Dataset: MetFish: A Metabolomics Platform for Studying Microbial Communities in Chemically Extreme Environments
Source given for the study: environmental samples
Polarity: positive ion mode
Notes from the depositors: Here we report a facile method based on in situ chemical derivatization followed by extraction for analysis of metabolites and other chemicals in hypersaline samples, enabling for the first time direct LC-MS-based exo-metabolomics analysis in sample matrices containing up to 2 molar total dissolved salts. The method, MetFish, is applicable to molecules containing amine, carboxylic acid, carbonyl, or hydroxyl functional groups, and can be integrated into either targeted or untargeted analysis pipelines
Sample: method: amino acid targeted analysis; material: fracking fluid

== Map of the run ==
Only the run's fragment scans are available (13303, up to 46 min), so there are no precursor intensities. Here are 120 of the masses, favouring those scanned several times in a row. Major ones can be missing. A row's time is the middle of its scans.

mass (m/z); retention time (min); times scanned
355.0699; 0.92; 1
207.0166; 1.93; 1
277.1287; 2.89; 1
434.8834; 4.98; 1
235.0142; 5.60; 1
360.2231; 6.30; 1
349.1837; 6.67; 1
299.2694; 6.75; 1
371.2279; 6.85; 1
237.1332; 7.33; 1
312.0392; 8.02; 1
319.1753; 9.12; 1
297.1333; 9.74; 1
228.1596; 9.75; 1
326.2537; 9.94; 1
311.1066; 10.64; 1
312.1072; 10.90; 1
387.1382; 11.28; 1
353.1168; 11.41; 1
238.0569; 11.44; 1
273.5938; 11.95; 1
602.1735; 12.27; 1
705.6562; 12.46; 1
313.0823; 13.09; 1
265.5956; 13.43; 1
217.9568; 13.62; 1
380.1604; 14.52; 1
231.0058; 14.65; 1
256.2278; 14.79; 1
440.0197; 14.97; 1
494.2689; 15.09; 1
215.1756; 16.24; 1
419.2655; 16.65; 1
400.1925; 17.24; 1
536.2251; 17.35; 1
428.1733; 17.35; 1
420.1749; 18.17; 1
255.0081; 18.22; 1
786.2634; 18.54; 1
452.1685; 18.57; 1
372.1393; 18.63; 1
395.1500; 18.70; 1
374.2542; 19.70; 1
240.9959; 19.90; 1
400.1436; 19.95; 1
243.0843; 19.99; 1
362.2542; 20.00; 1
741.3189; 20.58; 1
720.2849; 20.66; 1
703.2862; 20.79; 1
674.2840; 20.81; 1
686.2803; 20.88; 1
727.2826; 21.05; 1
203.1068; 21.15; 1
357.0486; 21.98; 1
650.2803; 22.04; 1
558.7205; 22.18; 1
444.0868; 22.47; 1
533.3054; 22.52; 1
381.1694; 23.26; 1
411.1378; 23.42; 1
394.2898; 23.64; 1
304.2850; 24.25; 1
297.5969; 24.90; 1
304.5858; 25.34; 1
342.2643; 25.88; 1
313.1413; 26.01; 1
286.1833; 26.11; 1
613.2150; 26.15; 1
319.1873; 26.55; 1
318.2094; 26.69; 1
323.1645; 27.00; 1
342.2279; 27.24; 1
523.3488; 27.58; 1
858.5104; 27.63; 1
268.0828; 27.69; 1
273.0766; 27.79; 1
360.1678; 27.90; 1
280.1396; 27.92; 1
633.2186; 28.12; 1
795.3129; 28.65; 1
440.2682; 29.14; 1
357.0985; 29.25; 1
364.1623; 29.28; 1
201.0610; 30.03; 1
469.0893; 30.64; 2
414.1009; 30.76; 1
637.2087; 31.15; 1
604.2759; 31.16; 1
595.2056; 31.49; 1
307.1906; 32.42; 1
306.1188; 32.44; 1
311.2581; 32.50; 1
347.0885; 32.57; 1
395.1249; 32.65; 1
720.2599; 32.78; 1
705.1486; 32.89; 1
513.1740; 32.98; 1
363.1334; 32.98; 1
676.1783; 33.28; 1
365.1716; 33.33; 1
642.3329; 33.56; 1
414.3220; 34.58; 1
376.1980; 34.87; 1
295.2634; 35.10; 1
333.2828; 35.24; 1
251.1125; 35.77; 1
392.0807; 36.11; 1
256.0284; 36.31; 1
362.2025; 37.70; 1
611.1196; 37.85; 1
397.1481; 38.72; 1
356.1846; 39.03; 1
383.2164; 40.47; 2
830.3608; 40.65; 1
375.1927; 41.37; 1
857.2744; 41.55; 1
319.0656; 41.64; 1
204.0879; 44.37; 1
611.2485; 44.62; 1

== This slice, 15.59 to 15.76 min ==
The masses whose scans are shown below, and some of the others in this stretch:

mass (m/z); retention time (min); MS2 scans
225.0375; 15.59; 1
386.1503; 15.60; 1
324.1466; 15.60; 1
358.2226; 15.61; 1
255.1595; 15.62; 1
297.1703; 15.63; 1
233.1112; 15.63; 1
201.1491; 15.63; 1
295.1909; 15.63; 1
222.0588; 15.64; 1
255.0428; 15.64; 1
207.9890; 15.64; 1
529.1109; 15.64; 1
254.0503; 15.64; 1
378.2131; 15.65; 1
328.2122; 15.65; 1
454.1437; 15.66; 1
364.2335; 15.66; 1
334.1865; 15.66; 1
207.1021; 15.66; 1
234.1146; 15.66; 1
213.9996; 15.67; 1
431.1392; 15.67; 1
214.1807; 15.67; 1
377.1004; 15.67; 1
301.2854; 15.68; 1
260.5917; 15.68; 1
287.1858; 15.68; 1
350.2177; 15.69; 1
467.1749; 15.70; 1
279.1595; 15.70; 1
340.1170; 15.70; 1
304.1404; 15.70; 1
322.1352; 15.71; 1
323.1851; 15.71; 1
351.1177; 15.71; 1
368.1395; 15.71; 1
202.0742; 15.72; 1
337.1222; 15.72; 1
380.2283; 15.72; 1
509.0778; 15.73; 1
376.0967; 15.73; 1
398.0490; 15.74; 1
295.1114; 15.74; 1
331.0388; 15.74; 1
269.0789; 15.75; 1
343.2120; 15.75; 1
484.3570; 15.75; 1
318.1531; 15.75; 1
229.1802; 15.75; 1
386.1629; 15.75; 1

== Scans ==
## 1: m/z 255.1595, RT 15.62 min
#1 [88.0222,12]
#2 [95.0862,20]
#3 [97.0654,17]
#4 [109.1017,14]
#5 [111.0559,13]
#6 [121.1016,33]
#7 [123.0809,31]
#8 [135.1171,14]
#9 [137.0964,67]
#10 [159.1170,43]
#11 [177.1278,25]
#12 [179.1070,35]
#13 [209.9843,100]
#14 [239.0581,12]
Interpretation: Precursor loses C6H10O4 to 109.1017. Ion C14H23O4+, likely [M+H]+ of C14H22O4; structure open.

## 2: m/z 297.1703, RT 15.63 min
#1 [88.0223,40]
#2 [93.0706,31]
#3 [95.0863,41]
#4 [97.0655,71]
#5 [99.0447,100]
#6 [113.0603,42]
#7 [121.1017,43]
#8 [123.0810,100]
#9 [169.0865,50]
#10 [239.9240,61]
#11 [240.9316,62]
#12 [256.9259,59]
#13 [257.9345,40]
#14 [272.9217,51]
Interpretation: Ion formula probably C16H25O5+.
Chance of each structure for C16H24O5 [M+H]+:
- Talaperoxide A, CC(=O)OC1CCC23CC1OOC2(C)C(=O)CCC3(C)C (0.13)
- none of these (0.87)

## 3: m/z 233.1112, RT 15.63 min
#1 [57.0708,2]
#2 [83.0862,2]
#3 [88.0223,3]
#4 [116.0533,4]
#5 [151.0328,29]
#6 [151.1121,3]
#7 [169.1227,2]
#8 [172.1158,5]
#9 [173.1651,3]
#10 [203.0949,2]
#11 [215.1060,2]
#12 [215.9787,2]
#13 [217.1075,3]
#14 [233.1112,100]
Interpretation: Fragments: 151.0328 C7H7N2S+, 116.0533 C5H10NS+, 88.0223 C3H6NS+, 83.0862 C6H11+. Tentatively N-Cyclohexyl-1,3-benzothiazol-2-amine, c1ccc2sc(NC3CCCCC3)nc2c1 or a related isomer (C13H16N2S, [M+H]+).
Chance of each structure for C13H16N2S [M+H]+:
- N-Cyclohexyl-1,3-benzothiazol-2-amine, c1ccc2sc(NC3CCCCC3)nc2c1 (0.43)
- none of these (0.57)

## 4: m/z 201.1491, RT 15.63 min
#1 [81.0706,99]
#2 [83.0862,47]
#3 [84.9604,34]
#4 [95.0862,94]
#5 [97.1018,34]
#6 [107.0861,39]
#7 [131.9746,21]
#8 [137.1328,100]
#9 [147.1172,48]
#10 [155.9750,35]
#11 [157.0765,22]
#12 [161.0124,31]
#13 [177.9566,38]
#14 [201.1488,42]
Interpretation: Ion C11H21O3+, likely [M+H]+ of C11H20O3; structure open.

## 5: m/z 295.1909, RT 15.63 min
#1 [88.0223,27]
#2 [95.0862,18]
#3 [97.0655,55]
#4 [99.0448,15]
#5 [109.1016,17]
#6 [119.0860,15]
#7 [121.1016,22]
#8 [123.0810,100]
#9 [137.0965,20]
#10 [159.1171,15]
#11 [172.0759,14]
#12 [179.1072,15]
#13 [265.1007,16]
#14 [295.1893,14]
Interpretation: Ion formula probably C17H27O4+. This spectrum alone may not be enough to confirm it.

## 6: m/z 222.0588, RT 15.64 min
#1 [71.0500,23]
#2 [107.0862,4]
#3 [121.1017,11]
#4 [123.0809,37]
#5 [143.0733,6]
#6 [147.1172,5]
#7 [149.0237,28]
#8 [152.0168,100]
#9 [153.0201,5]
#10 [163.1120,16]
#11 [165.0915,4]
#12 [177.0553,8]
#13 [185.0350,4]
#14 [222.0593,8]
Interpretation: Ion C11H12NO2S+, likely [M+H]+ of C11H11NO2S; structure open.

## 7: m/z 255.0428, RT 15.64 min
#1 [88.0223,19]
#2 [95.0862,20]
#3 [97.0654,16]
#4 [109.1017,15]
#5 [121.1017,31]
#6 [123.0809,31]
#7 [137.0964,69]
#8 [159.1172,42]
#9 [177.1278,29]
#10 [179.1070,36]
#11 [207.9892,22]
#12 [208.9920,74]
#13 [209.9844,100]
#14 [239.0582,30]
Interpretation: Fragments with one fitting formula: 123.0809 C8H11O+, 97.0654 C6H9O+, 95.0862 C7H11+.

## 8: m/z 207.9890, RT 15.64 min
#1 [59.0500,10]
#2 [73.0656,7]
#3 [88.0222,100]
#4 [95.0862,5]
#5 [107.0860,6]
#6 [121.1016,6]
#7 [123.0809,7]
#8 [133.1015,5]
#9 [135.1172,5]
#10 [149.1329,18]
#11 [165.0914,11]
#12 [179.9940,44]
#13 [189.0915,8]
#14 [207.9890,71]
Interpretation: Precursor loses CO to 179.9940. Tentative formulas, best first: C9H6NOS2+, score 0.17.

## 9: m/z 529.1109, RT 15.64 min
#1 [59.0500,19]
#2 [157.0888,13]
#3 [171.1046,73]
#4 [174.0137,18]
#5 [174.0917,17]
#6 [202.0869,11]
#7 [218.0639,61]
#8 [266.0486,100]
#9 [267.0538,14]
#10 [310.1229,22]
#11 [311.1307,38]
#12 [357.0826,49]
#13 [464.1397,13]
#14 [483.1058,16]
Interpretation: Precursor loses CH2O2 to 483.1058. Fragments with one fitting formula: 59.0500 C3H7O+. Tentative formulas, best first: C25H25N2O7S2+, score 0.46.

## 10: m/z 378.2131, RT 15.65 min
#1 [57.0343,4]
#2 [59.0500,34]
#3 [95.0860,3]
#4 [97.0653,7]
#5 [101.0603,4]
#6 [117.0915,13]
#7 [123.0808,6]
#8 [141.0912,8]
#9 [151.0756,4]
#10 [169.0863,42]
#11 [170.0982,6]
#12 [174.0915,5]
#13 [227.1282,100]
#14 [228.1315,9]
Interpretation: Tentative formulas, best first: C17H32NO8+, score 0.76. If right, neutral C17H28O8, [M+NH4]+. Assuming C17H32NO8+: fragment formulas: 227.1282 C12H19O4+, 169.0863 C9H13O3+.

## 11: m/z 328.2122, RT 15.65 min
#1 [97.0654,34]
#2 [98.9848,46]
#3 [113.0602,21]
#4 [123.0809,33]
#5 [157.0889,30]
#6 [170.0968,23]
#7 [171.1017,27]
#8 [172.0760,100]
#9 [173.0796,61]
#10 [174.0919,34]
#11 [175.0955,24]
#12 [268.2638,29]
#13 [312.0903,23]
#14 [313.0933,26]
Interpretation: Peaks explained: 172.0760 C11H10NO+, 97.0654 C6H9O+. Ion formula probably C17H30NO5+.

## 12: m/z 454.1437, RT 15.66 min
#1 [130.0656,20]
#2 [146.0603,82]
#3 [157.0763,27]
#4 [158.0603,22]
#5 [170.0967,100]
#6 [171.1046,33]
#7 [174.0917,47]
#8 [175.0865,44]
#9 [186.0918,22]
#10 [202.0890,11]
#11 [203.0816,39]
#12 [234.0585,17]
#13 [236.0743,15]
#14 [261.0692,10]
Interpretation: Ion C23H24N3O5S+, likely [M+H]+ of C23H23N3O5S; structure open.
Chance of each structure for C23H23N3O5S [M+H]+:
- CN(C)c1cccc2c(S(=O)(=O)NC(Cc3c[nH]c4ccc(O)cc34)C(=O)O)cccc12 (in silico) (0.11)
- none of these (0.89)

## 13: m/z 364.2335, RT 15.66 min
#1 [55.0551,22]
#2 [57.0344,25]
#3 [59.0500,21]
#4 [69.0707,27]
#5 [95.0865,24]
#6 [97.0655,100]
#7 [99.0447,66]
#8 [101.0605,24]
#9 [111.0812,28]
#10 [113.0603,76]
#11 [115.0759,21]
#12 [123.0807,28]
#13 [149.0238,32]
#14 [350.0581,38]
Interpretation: Peaks explained: 149.0238 C8H5O3+, 113.0603 C6H9O2+, 99.0447 C5H7O2+, 97.0655 C6H9O+. Ion C17H34NO7+, likely [M+NH4]+ of C17H30O7; structure open.

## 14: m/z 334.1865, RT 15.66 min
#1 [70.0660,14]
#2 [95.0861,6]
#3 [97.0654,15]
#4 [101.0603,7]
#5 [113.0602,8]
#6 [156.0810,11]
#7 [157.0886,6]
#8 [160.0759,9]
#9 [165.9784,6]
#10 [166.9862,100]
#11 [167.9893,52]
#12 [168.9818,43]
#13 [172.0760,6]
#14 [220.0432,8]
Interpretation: Ion formula probably C15H28NO7+. This spectrum alone may not be enough to confirm it.

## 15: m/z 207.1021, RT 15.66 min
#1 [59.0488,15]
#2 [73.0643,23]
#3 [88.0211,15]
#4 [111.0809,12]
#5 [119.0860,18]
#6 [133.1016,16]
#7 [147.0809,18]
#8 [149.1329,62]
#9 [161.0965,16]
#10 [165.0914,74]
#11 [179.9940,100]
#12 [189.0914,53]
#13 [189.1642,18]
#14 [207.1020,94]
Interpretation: Precursor loses H2O to 189.0914, C2H2O to 165.0914, C2H4O2 to 147.0809, C2H2O3 to 133.1016. Assigned product ions: 189.0914 C12H13O2+, 165.0914 C10H13O2+. Ion formula C12H15O3+; adduct and structure open.

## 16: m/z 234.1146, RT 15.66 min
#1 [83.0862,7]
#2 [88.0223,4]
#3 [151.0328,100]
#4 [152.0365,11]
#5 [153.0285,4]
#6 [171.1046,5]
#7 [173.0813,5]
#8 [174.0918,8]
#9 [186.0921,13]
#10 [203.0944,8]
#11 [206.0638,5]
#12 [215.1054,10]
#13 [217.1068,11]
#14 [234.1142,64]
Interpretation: Ion C13H17N2S+, likely [M+H]+ of C13H16N2S; structure open. The selected precursor is its M+1 isotope peak.

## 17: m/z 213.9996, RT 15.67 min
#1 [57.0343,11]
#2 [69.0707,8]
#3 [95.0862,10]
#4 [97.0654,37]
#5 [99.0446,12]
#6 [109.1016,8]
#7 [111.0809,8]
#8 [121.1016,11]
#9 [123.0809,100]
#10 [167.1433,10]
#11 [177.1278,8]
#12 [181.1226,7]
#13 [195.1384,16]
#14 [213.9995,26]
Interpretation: Unknown.

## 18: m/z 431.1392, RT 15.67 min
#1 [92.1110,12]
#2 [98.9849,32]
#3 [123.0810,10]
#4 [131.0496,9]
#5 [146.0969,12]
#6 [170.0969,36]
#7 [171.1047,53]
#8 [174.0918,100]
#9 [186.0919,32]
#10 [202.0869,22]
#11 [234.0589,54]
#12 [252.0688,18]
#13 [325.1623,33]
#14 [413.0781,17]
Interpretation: Fragments with one fitting formula: 146.0969 C10H12N+, 123.0810 C8H11O+. Tentative formulas, best first: C20H23N4O5S+, score 0.51. If right, neutral C20H22N4O5S, [M+H]+.

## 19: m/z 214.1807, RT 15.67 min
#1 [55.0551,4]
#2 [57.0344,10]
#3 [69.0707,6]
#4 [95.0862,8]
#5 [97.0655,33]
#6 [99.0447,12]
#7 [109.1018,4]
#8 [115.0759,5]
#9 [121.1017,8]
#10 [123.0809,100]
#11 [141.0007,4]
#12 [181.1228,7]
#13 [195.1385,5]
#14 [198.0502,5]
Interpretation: Peaks explained: 99.0447 C5H7O2+, 97.0655 C6H9O+, 57.0344 C3H5O+. Ion C12H24NO2+, likely [M+NH4]+ of C12H20O2; structure open. Some main peaks are unassigned, so the spectrum may be mixed.

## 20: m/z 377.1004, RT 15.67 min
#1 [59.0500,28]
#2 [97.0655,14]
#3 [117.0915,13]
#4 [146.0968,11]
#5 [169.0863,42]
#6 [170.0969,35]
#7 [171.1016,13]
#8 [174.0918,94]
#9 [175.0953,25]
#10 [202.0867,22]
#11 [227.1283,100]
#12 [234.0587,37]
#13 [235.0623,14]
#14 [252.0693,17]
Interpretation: Ion formula probably C17H18N3O5S+. The selected precursor is its M+1 isotope peak.

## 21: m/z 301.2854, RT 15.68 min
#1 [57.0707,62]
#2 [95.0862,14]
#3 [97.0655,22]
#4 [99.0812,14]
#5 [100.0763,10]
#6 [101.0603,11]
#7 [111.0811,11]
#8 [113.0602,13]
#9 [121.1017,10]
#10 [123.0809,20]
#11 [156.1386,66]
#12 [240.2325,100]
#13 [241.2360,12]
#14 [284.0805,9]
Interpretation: Peaks explained: 240.2325 C15H30NO+, 156.1386 C9H18NO+, 123.0809 C8H11O+, 97.0655 C6H9O+, 95.0862 C7H11+, 57.0707 C4H9+. Ion formula probably C17H37N2O2+.
Chance of each structure:
- lauramidopropyl dimethylamine oxide, CCCCCCCCCCCC(=O)NCCC[N+](C)(C)[O-] as [M+H]+ (0.38)
- 3-(dodecanoylamino)propyl-hydroxy-dimethylazanium, CCCCCCCCCCCC(=O)NCCC[N+](C)(C)O as [M]+ (0.03)
- none of these (0.59)

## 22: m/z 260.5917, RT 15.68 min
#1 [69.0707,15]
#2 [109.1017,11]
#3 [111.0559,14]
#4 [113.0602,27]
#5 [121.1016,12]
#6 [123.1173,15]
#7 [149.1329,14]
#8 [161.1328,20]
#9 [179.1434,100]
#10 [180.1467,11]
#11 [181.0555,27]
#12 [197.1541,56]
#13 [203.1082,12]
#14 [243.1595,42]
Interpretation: No annotation.

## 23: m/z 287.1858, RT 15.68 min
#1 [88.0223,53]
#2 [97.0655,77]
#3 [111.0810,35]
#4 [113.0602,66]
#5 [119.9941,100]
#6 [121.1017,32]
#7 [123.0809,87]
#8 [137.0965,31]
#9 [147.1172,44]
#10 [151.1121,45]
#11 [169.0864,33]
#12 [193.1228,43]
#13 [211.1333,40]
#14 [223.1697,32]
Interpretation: Precursor loses CH2O2 + H2O to 223.1697. Ion formula probably C15H27O5+.

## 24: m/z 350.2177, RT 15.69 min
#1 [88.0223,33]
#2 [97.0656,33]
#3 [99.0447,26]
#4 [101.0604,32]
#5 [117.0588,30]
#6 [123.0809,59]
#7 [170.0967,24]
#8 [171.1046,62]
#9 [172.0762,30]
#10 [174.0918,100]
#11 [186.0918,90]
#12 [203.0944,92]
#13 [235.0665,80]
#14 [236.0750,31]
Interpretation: Ion formula probably C16H32NO7+. This spectrum alone may not be enough to confirm it.

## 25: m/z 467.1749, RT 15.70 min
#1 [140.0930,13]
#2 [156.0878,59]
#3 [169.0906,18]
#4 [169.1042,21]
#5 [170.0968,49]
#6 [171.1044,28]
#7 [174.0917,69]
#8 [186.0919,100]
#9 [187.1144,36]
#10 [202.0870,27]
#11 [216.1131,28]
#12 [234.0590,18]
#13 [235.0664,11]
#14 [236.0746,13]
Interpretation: No confident match or formula.

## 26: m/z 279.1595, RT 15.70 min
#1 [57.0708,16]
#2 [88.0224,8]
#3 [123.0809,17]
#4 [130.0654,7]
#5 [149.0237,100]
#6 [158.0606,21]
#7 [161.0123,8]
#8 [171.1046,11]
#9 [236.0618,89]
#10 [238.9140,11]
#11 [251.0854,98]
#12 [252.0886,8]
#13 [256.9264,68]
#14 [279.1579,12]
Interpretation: Ion C16H23O4+, likely [M+H]+ of C16H22O4; structure open. Some main peaks are unassigned, so the spectrum may be mixed.

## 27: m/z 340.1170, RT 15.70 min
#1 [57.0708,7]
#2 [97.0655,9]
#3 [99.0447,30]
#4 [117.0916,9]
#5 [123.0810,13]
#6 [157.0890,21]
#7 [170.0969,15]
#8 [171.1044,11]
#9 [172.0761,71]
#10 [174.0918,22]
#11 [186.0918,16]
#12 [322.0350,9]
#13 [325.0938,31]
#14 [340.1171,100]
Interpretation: Fragments with one fitting formula: 123.0810 C8H11O+, 117.0916 C6H13O2+, 99.0447 C5H7O2+, 97.0655 C6H9O+, 57.0708 C4H9+. Tentative formulas, best first: C12H23NO8P+, score 0.47.

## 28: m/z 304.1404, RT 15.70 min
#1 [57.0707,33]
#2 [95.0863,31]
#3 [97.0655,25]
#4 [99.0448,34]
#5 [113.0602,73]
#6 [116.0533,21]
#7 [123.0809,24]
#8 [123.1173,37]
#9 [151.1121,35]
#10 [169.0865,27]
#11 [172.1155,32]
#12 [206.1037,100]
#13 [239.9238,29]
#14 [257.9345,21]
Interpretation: Fragments with one fitting formula: 113.0602 C6H9O2+, 99.0448 C5H7O2+, 97.0655 C6H9O+, 95.0863 C7H11+, 57.0707 C4H9+. Tentative formulas, best first: C13H22NO7+, score 0.26; C14H26NO2S2+, score 0.13.

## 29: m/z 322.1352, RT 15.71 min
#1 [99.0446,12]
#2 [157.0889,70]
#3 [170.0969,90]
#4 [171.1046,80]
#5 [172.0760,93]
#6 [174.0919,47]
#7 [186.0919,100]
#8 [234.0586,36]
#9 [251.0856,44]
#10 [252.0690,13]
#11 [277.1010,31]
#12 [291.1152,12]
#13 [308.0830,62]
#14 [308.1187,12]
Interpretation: Fragments with one fitting formula: 99.0446 C5H7O2+.

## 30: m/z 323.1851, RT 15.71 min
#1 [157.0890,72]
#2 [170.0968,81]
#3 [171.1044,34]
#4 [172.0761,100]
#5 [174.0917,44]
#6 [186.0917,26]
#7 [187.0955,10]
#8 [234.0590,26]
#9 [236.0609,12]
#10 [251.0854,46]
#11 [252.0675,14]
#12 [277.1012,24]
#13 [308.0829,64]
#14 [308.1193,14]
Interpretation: Not annotated.

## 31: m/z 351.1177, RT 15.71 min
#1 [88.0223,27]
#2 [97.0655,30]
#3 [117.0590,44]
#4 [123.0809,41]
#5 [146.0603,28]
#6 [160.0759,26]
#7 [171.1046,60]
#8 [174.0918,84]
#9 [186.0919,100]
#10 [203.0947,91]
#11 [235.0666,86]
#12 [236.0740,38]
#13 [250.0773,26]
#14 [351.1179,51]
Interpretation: Fragments with one fitting formula: 123.0809 C8H11O+, 97.0655 C6H9O+.

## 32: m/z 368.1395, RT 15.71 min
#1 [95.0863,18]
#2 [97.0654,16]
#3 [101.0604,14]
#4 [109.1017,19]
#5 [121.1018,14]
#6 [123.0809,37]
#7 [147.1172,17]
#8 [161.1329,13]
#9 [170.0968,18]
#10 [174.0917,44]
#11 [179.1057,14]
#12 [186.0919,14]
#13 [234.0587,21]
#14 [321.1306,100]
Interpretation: Fragments with one fitting formula: 147.1172 C11H15+, 123.0809 C8H11O+, 109.1017 C8H13+, 97.0654 C6H9O+, 95.0863 C7H11+.

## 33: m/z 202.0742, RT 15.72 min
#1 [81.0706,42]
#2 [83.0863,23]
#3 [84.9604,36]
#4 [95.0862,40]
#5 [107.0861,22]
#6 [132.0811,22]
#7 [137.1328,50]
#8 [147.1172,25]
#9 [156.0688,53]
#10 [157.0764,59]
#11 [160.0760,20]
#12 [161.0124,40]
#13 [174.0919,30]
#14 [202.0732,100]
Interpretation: Precursor loses CH2O2 to 156.0688. Fragments with one fitting formula: 157.0764 C10H9N2+, 132.0811 C9H10N+, 95.0862 C7H11+, 83.0863 C6H11+, 81.0706 C6H9+.

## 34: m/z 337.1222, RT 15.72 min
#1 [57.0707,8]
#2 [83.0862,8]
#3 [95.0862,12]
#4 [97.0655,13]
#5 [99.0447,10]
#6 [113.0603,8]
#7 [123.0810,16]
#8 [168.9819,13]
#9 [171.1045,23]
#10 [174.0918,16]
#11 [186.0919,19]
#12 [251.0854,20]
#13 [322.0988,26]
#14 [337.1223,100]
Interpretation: Ion C16H21N2O4S+, likely [M+H]+ of C16H20N2O4S; structure open.
Chance of each structure for C16H20N2O4S [M+H]+:
- CCC(NS(=O)(=O)c1cccc2c(N(C)C)cccc12)C(=O)O (0.45)
- none of these (0.55)

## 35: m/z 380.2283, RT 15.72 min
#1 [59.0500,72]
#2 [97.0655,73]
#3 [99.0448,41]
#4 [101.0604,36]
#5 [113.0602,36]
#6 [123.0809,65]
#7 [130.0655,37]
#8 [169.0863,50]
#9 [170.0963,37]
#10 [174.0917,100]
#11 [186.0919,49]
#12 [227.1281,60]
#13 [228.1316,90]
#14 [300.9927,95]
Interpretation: Fragment formulas: 169.0863 C9H13O3+, 123.0809 C8H11O+, 97.0655 C6H9O+, 59.0500 C3H7O+. Ion formula probably C17H34NO8+.

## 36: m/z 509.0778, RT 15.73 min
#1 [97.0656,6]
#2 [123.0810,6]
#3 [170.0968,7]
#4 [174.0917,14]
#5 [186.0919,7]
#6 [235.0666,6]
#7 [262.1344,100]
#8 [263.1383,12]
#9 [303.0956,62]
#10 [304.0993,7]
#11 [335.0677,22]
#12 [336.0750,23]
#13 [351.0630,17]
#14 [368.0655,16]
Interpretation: Fragments with one fitting formula: 123.0810 C8H11O+, 97.0656 C6H9O+.

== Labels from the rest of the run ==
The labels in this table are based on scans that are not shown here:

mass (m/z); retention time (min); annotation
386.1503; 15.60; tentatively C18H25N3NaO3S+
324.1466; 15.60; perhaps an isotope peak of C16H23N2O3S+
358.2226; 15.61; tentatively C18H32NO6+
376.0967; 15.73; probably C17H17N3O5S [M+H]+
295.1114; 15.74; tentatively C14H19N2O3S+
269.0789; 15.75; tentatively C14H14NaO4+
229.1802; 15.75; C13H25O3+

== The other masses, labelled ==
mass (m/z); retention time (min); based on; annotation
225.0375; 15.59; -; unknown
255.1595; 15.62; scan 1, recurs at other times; probably C14H22O4 [M+H]+ (perhaps background, or a peak's tail)
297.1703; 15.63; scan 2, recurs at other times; tentatively C16H25O5+ (perhaps background, or a peak's tail)
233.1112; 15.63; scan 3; tentatively N-Cyclohexyl-1,3-benzothiazol-2-amine or an isomer, C13H16N2S [M+H]+, usually a lab contaminant
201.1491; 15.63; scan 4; probably C11H20O3 [M+H]+
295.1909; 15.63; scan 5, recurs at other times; tentatively C17H27O4+ (perhaps background, or a peak's tail)
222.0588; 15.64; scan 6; probably C11H11NO2S [M+H]+
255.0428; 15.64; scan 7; unknown
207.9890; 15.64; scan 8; unknown
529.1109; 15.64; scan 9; unknown
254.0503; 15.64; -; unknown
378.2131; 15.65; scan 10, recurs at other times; unknown (perhaps background, or a peak's tail)
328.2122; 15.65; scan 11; tentatively C17H30NO5+
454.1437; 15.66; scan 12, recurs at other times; probably C23H23N3O5S [M+H]+ (perhaps background, or a peak's tail)
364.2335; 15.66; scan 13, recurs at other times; probably C17H30O7 [M+NH4]+ (perhaps background, or a peak's tail)
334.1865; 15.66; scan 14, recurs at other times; tentatively C15H28NO7+ (perhaps background, or a peak's tail)
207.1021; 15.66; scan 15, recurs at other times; C12H15O3+ (perhaps background, or a peak's tail)
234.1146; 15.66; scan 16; perhaps an isotope peak of C13H17N2S+
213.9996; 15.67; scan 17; unknown
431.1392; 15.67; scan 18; unknown
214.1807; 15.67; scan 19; probably C12H20O2 [M+NH4]+ (the spectrum may be mixed)
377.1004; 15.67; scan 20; perhaps an isotope peak of C17H18N3O5S+
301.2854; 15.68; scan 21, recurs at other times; tentatively C17H37N2O2+ (perhaps background, or a peak's tail)
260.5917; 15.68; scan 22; unknown
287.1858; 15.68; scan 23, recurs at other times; tentatively C15H27O5+ (perhaps background, or a peak's tail)
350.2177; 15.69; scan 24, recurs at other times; tentatively C16H32NO7+ (perhaps background, or a peak's tail)
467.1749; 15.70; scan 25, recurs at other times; unknown (perhaps background, or a peak's tail)
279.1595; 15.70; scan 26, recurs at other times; probably C16H22O4 [M+H]+ (the spectrum may be mixed) (perhaps background, or a peak's tail)
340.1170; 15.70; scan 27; unknown
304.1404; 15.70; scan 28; unknown
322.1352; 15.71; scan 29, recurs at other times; unknown (perhaps background, or a peak's tail)
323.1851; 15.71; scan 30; unknown
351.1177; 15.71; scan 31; unknown
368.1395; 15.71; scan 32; unknown
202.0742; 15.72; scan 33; unknown
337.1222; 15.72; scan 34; probably C16H20N2O4S [M+H]+
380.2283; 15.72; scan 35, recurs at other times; tentatively C17H34NO8+ (perhaps background, or a peak's tail)
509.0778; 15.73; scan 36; unknown
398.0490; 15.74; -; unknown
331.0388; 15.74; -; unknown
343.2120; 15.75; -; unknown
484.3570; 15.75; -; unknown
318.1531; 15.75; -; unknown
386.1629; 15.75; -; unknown